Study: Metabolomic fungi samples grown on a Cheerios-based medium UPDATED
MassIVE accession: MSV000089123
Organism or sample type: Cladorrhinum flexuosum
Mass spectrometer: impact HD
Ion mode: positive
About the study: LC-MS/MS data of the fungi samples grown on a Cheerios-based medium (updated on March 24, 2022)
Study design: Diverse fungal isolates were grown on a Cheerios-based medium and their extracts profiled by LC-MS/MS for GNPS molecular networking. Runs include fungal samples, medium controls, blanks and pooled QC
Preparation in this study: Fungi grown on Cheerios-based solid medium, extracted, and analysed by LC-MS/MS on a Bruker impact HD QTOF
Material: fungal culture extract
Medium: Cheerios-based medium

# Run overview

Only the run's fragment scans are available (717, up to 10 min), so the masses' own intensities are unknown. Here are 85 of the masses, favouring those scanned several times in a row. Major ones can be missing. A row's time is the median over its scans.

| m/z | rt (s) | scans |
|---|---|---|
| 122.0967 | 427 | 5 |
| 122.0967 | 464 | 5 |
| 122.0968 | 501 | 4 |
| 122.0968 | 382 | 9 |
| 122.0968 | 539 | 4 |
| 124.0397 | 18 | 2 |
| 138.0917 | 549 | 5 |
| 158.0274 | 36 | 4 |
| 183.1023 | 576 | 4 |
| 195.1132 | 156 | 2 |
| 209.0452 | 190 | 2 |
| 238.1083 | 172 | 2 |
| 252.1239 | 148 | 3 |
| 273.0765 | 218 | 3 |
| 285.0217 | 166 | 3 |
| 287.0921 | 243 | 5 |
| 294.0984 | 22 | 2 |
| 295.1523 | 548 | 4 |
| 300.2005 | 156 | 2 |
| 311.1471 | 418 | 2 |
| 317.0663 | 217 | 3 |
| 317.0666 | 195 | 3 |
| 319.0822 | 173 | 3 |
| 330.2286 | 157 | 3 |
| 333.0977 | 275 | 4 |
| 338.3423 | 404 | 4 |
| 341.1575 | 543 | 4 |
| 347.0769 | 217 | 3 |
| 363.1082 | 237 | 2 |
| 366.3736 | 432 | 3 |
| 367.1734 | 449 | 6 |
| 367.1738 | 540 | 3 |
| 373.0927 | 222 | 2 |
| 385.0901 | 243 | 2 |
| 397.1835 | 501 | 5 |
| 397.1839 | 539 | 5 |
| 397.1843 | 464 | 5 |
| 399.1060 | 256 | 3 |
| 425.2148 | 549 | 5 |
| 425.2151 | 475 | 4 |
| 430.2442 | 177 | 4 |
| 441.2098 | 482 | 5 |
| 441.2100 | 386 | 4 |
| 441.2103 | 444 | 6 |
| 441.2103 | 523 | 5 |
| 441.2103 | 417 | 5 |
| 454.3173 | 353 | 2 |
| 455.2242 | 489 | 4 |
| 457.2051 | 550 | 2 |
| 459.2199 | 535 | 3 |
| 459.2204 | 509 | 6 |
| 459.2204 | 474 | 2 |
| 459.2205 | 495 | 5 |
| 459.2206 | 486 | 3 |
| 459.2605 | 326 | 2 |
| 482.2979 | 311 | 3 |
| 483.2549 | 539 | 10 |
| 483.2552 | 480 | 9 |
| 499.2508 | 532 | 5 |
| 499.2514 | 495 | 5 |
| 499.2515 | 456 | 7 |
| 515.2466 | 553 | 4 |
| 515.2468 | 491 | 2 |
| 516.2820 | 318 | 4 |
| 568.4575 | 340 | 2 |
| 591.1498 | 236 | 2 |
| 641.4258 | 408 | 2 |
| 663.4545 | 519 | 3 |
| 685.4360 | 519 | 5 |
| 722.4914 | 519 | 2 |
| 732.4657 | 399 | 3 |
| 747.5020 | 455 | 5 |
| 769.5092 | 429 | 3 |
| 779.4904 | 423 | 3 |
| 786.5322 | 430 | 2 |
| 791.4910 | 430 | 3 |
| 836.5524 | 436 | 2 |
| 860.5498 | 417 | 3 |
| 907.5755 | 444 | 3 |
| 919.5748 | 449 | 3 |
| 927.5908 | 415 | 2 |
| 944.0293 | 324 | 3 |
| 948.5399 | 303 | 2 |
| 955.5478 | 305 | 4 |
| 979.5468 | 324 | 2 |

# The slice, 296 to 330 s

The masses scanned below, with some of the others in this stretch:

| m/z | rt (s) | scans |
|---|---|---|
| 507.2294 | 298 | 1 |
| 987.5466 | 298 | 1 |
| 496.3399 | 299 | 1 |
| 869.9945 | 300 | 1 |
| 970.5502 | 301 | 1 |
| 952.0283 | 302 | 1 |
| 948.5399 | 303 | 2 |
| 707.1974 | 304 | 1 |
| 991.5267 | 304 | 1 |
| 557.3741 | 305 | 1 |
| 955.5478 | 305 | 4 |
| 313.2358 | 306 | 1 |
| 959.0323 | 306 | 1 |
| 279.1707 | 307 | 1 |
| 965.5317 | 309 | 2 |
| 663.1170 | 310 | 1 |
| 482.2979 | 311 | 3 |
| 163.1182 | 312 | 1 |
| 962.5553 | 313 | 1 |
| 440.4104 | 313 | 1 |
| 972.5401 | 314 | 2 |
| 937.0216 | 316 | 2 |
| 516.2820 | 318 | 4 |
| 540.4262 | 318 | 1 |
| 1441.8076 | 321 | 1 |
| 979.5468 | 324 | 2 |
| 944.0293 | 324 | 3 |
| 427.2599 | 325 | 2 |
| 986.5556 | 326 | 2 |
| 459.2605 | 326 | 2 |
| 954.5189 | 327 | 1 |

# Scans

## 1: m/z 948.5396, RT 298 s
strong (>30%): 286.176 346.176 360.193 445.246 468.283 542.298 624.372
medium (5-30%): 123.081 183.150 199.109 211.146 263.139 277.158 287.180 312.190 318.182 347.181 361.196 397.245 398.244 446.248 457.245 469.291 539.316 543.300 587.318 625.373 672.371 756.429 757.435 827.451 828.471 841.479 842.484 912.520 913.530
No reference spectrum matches. No confident formula. Neutral losses: 2 H2O to 912.520.

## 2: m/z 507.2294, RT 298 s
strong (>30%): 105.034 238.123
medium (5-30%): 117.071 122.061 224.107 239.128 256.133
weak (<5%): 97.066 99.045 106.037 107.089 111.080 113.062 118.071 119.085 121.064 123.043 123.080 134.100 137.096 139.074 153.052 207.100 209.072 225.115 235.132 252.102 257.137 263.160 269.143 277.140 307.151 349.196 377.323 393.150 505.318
[M+H]+, C32H30N2O4, O=C(NC(COC(=O)C(Cc1ccccc1)NC(=O)c1ccccc1)Cc1ccccc1)c1ccccc1, Asperphenamate [level 2].
Peak formulas, by exact mass: 252.102 C16H14NO2+; 238.123 C16H16NO+ from *CC(Cc1ccccc1)NC(=O)c1ccccc1; 224.107 C15H14NO+ from *C(Cc1ccccc1)NC(=O)c1ccccc1; 122.061 C7H8NO+ from *NC(=O)c1ccccc1; 117.071 C9H9+; 105.034 C7H5O+ benzoyl

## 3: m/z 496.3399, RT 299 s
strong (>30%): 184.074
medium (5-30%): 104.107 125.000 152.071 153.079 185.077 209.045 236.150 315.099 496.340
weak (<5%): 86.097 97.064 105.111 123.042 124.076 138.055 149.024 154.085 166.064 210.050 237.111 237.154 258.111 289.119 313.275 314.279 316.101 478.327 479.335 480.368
Level 3: LPC 16:0 | C24H50NO7P | [M+H]+. The spectrum gives chain length, not branching or attachment site.
Peak formulas, by exact mass: 496.340 precursor; 313.275 C19H37O3+; 184.074 C5H15NO4P+; 153.079 C8H11NO2+•; 152.071 C8H10NO2+; 125.000 C2H6O4P+; 104.107 C5H14NO+; 86.097 C5H12N+

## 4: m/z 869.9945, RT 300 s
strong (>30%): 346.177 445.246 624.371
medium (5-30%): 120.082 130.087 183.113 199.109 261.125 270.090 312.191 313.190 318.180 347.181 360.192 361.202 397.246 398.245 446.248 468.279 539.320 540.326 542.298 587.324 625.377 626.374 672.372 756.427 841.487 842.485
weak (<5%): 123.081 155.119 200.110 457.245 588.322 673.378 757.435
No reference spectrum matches. No confident formula. Small ions: 130.087 C6H12NO2+, 120.082 C8H10N+.

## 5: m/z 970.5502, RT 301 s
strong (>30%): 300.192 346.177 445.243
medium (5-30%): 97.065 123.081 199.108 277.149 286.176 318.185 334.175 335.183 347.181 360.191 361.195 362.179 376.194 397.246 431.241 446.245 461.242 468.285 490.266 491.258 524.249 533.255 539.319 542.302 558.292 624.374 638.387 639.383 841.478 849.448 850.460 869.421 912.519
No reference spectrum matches. No confident formula. Small ions: 97.065 C6H9O+.

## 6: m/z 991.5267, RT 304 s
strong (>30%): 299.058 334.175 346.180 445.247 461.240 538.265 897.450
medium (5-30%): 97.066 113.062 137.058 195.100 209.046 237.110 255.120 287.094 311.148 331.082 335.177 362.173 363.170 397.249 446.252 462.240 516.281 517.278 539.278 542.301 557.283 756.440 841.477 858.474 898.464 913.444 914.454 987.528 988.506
Best ion formula, uncertain: C50H80NaO18+. Confidence 0.54.
Peak formulas, by exact mass: 858.474 C45H71NaO14+•; 517.278 C27H42NaO8+; 462.240 C27H35NaO5+•; 461.240 C22H37O10+; 446.252 C22H38O9+•; 362.173 C20H26O6+•; 346.180 C20H26O5+•; 334.175 C17H27NaO5+•; 331.082 C17H15O7+; 311.148 C14H24NaO6+; 299.058 C7H16NaO11+; 237.110 C11H18NaO4+; 209.046 C10H9O5+; 195.100 C9H16NaO3+; 97.066 C6H9O+

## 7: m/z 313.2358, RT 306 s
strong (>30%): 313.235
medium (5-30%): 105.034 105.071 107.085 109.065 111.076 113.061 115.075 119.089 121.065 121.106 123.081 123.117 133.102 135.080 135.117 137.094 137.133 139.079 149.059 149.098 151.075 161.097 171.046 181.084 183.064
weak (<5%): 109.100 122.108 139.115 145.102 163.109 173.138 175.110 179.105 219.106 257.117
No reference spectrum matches. No confident formula. Small ions: 123.117 C9H15+, 113.061 C6H9O2+, 109.065 C7H9O+, 105.071 C8H9+.

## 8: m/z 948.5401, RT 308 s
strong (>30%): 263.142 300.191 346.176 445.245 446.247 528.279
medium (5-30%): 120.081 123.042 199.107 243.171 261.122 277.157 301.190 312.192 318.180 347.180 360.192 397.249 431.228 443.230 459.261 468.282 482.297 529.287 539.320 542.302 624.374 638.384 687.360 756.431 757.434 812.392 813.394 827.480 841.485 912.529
Best ion formula, uncertain: C56H74N3O10+. Another ion of the same compound would help confirm this. Confidence 0.72.
Peak formulas, by exact mass: 841.485 C53H65N2O7+; 756.431 C49H58NO6+; 687.360 C44H49NO6+•; 542.302 C33H40N3O4+; 529.287 C36H37N2O2+; 482.297 C22H44NO10+; 468.282 C21H42NO10+; 459.261 C23H39O9+; 445.245 C22H37O9+; 443.230 C22H35O9+; 397.249 C24H33N2O3+; 360.192 C19H26N3O4+; 346.176 C18H24N3O4+; 312.192 C15H26N3O4+; 263.142 C17H17N3+•; 243.171 C12H23N2O3+; 120.081 C8H10N+

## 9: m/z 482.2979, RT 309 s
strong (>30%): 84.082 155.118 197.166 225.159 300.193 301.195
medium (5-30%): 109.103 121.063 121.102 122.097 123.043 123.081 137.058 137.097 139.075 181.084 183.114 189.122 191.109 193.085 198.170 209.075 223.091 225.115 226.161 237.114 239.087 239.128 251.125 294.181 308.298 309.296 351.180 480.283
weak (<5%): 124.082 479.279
Likely formula C23H39N5O6 ([M+H]+, ion C23H40N5O6+). Confidence 0.89.
Peak formulas, by exact mass: 300.193 C14H26N3O4+; 251.125 C9H19N2O6+; 239.128 C13H19O4+; 239.087 C19H11+; 237.114 C14H13N4+; 225.159 C10H19N5O+•; 197.166 C11H21N2O+; 183.114 C9H15N2O2+; 155.118 C8H15N2O+; 139.075 C8H11O2+; 137.097 C9H13O+; 122.097 C8H12N+; 121.102 C9H13+; 84.082 C5H10N+

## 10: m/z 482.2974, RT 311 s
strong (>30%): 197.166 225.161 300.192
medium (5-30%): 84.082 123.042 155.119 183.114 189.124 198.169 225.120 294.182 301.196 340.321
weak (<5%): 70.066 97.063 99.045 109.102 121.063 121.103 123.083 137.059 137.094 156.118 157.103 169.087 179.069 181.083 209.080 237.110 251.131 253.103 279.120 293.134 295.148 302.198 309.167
Likely formula C23H39N5O6 ([M+H]+, ion C23H40N5O6+). Confidence 0.91.
Peak formulas, by exact mass: 300.192 C14H26N3O4+; 294.182 C15H24N3O3+; 225.161 C12H21N2O2+; 225.120 C6H17N4O5+; 197.166 C11H21N2O+; 189.124 C8H17N2O3+; 183.114 C9H15N2O2+; 155.119 C8H15N2O+; 84.082 C5H10N+; 70.066 C4H8N+

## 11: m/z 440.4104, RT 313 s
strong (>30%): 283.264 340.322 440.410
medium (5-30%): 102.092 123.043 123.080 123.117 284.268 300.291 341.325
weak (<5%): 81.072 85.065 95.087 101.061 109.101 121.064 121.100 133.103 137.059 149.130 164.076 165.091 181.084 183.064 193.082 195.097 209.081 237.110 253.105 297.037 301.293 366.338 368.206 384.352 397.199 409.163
Likely formula C27H53NO3 ([M+H]+, ion C27H54NO3+). Confidence 0.92.
Peak formulas, by exact mass: 440.410 precursor; 340.322 C21H42NO2+; 300.291 C18H38NO2+; 283.264 C18H35O2+; 123.117 C9H15+; 102.092 C5H12NO+
Structure candidates for C27H53NO3 [M+H]+, most likely first: CCCCCCCCCCCCCCCC(=O)OCCN1C(C)(C)CC(O)CC1(C)C (in silico), p=20%; not listed, p=80%

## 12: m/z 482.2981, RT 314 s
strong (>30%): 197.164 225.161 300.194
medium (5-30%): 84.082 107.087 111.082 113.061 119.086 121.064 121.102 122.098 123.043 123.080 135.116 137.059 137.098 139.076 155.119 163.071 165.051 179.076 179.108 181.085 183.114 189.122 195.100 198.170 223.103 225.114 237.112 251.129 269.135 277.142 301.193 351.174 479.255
Likely formula C23H39N5O6 ([M+H]+, ion C23H40N5O6+). Confidence 0.87.
Peak formulas, by exact mass: 301.193 C18H25N2O2+; 251.129 C14H19O4+; 237.112 C11H15N3O3+•; 225.161 C12H21N2O2+; 225.114 C13H13N4+; 183.114 C9H15N2O2+; 181.085 C8H11N3O2+•; 179.108 C11H15O2+; 165.051 C4H9N2O5+; 155.119 C8H15N2O+; 139.076 C8H11O2+; 122.098 C8H12N+; 121.102 C9H13+; 119.086 C9H11+; 113.061 C6H9O2+; 84.082 C5H10N+

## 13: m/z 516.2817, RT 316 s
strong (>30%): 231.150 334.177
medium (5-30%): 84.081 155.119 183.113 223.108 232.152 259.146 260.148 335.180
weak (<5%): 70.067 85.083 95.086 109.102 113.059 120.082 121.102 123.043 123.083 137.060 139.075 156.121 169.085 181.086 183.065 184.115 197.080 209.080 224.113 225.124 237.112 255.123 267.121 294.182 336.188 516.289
Likely formula C26H37N5O6 ([M+H]+, ion C26H38N5O6+). Confidence 0.90.
Peak formulas, by exact mass: 516.289 precursor; 334.177 C17H24N3O4+; 259.146 C15H19N2O2+; 231.150 C14H19N2O+; 223.108 C11H15N2O3+; 183.113 C9H15N2O2+; 155.119 C8H15N2O+; 84.081 C5H10N+

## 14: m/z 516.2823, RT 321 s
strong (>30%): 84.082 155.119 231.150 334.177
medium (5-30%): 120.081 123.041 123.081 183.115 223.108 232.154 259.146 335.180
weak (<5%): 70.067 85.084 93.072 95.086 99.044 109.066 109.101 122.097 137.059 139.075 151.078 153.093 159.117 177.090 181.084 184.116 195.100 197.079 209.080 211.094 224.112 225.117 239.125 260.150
Likely formula C26H37N5O6 ([M+H]+, ion C26H38N5O6+). Confidence 0.89.
Peak formulas, by exact mass: 334.177 C17H24N3O4+; 259.146 C15H19N2O2+; 231.150 C14H19N2O+; 223.108 C11H15N2O3+; 155.119 C8H15N2O+; 120.081 C8H10N+; 84.082 C5H10N+

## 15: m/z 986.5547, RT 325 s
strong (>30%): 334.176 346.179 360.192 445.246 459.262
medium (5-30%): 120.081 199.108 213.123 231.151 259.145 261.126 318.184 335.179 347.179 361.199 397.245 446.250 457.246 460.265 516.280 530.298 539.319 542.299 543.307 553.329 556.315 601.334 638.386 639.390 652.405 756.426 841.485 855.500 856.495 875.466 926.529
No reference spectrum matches. No confident formula. Small ions: 120.081 C8H10N+.

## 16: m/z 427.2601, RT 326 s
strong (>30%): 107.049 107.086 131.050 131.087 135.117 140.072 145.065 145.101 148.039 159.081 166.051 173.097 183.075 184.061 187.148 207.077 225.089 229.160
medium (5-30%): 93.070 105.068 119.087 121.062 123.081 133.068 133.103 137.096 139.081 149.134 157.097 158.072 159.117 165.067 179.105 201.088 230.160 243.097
Likely formula C25H34N2O4 ([M+H]+, ion C25H35N2O4+). Confidence 0.73.
Peak formulas, by exact mass: 229.160 C16H21O+; 207.077 C10H11N2O3+; 201.088 C8H13N2O4+; 187.148 C14H19+; 184.061 C8H10NO4+; 173.097 C12H13O+; 166.051 C8H8NO3+; 165.067 C8H9N2O2+; 159.117 C12H15+; 159.081 C11H11O+; 157.097 C7H13N2O2+; 149.134 C11H17+; 148.039 C8H6NO2+; 145.101 C11H13+; 145.065 C10H9O+; 140.072 C7H10NO2+; 137.096 C9H13O+; 135.117 C10H15+; 131.050 C9H7O+; 121.062 C3H9N2O3+; 119.087 C9H11+; 107.086 C8H11+; 107.049 C7H7O+; 93.070 C7H9+

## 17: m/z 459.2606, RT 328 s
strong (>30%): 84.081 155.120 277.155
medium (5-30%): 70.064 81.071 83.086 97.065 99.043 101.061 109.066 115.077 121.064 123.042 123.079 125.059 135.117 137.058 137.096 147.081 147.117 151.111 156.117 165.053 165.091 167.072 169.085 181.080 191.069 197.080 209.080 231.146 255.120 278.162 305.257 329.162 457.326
Likely formula C24H34N4O5 ([M+H]+, ion C24H35N4O5+). This scan alone may not settle the call. Confidence 0.83.
Peak formulas, by exact mass: 329.162 C17H21N4O3+; 277.155 C15H21N2O3+; 231.146 C9H19N4O3+; 167.072 C9H11O3+; 165.091 C10H13O2+; 147.117 C11H15+; 147.081 C10H11O+; 137.096 C9H13O+; 135.117 C10H15+; 121.064 C8H9O+; 115.077 C6H11O2+; 109.066 C7H9O+; 101.061 C5H9O2+; 97.065 C6H9O+; 84.081 C5H10N+; 83.086 C6H11+; 81.071 C6H9+; 70.064 C4H8N+

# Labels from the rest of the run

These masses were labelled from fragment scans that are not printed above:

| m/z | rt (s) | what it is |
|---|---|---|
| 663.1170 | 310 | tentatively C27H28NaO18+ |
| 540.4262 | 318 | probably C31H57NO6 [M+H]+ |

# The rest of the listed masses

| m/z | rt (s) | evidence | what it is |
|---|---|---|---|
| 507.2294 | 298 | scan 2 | putatively Asperphenamate, C32H30N2O4 [M+H]+ |
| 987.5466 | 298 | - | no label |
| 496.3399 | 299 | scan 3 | LPC 16:0, C24H50NO7P [M+H]+ |
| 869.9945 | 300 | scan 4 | no label |
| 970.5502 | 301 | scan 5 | no label |
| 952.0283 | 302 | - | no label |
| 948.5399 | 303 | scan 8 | tentatively C56H74N3O10+ |
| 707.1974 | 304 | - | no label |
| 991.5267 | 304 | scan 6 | tentatively C50H80NaO18+ |
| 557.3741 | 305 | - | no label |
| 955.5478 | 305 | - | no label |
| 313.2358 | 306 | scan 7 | no label |
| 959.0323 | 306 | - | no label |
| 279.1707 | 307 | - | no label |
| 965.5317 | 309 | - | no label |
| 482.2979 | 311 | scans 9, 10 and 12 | probably C23H39N5O6 [M+H]+ |
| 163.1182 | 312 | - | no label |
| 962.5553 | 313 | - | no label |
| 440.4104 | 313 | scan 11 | probably C27H53NO3 [M+H]+ |
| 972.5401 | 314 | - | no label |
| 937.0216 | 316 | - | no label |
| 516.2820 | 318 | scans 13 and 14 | probably C26H37N5O6 [M+H]+ |
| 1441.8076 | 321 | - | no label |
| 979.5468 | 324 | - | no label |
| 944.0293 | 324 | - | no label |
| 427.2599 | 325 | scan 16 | probably C25H34N2O4 [M+H]+ |
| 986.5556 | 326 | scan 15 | no label |
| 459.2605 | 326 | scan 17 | probably C24H34N4O5 [M+H]+ |
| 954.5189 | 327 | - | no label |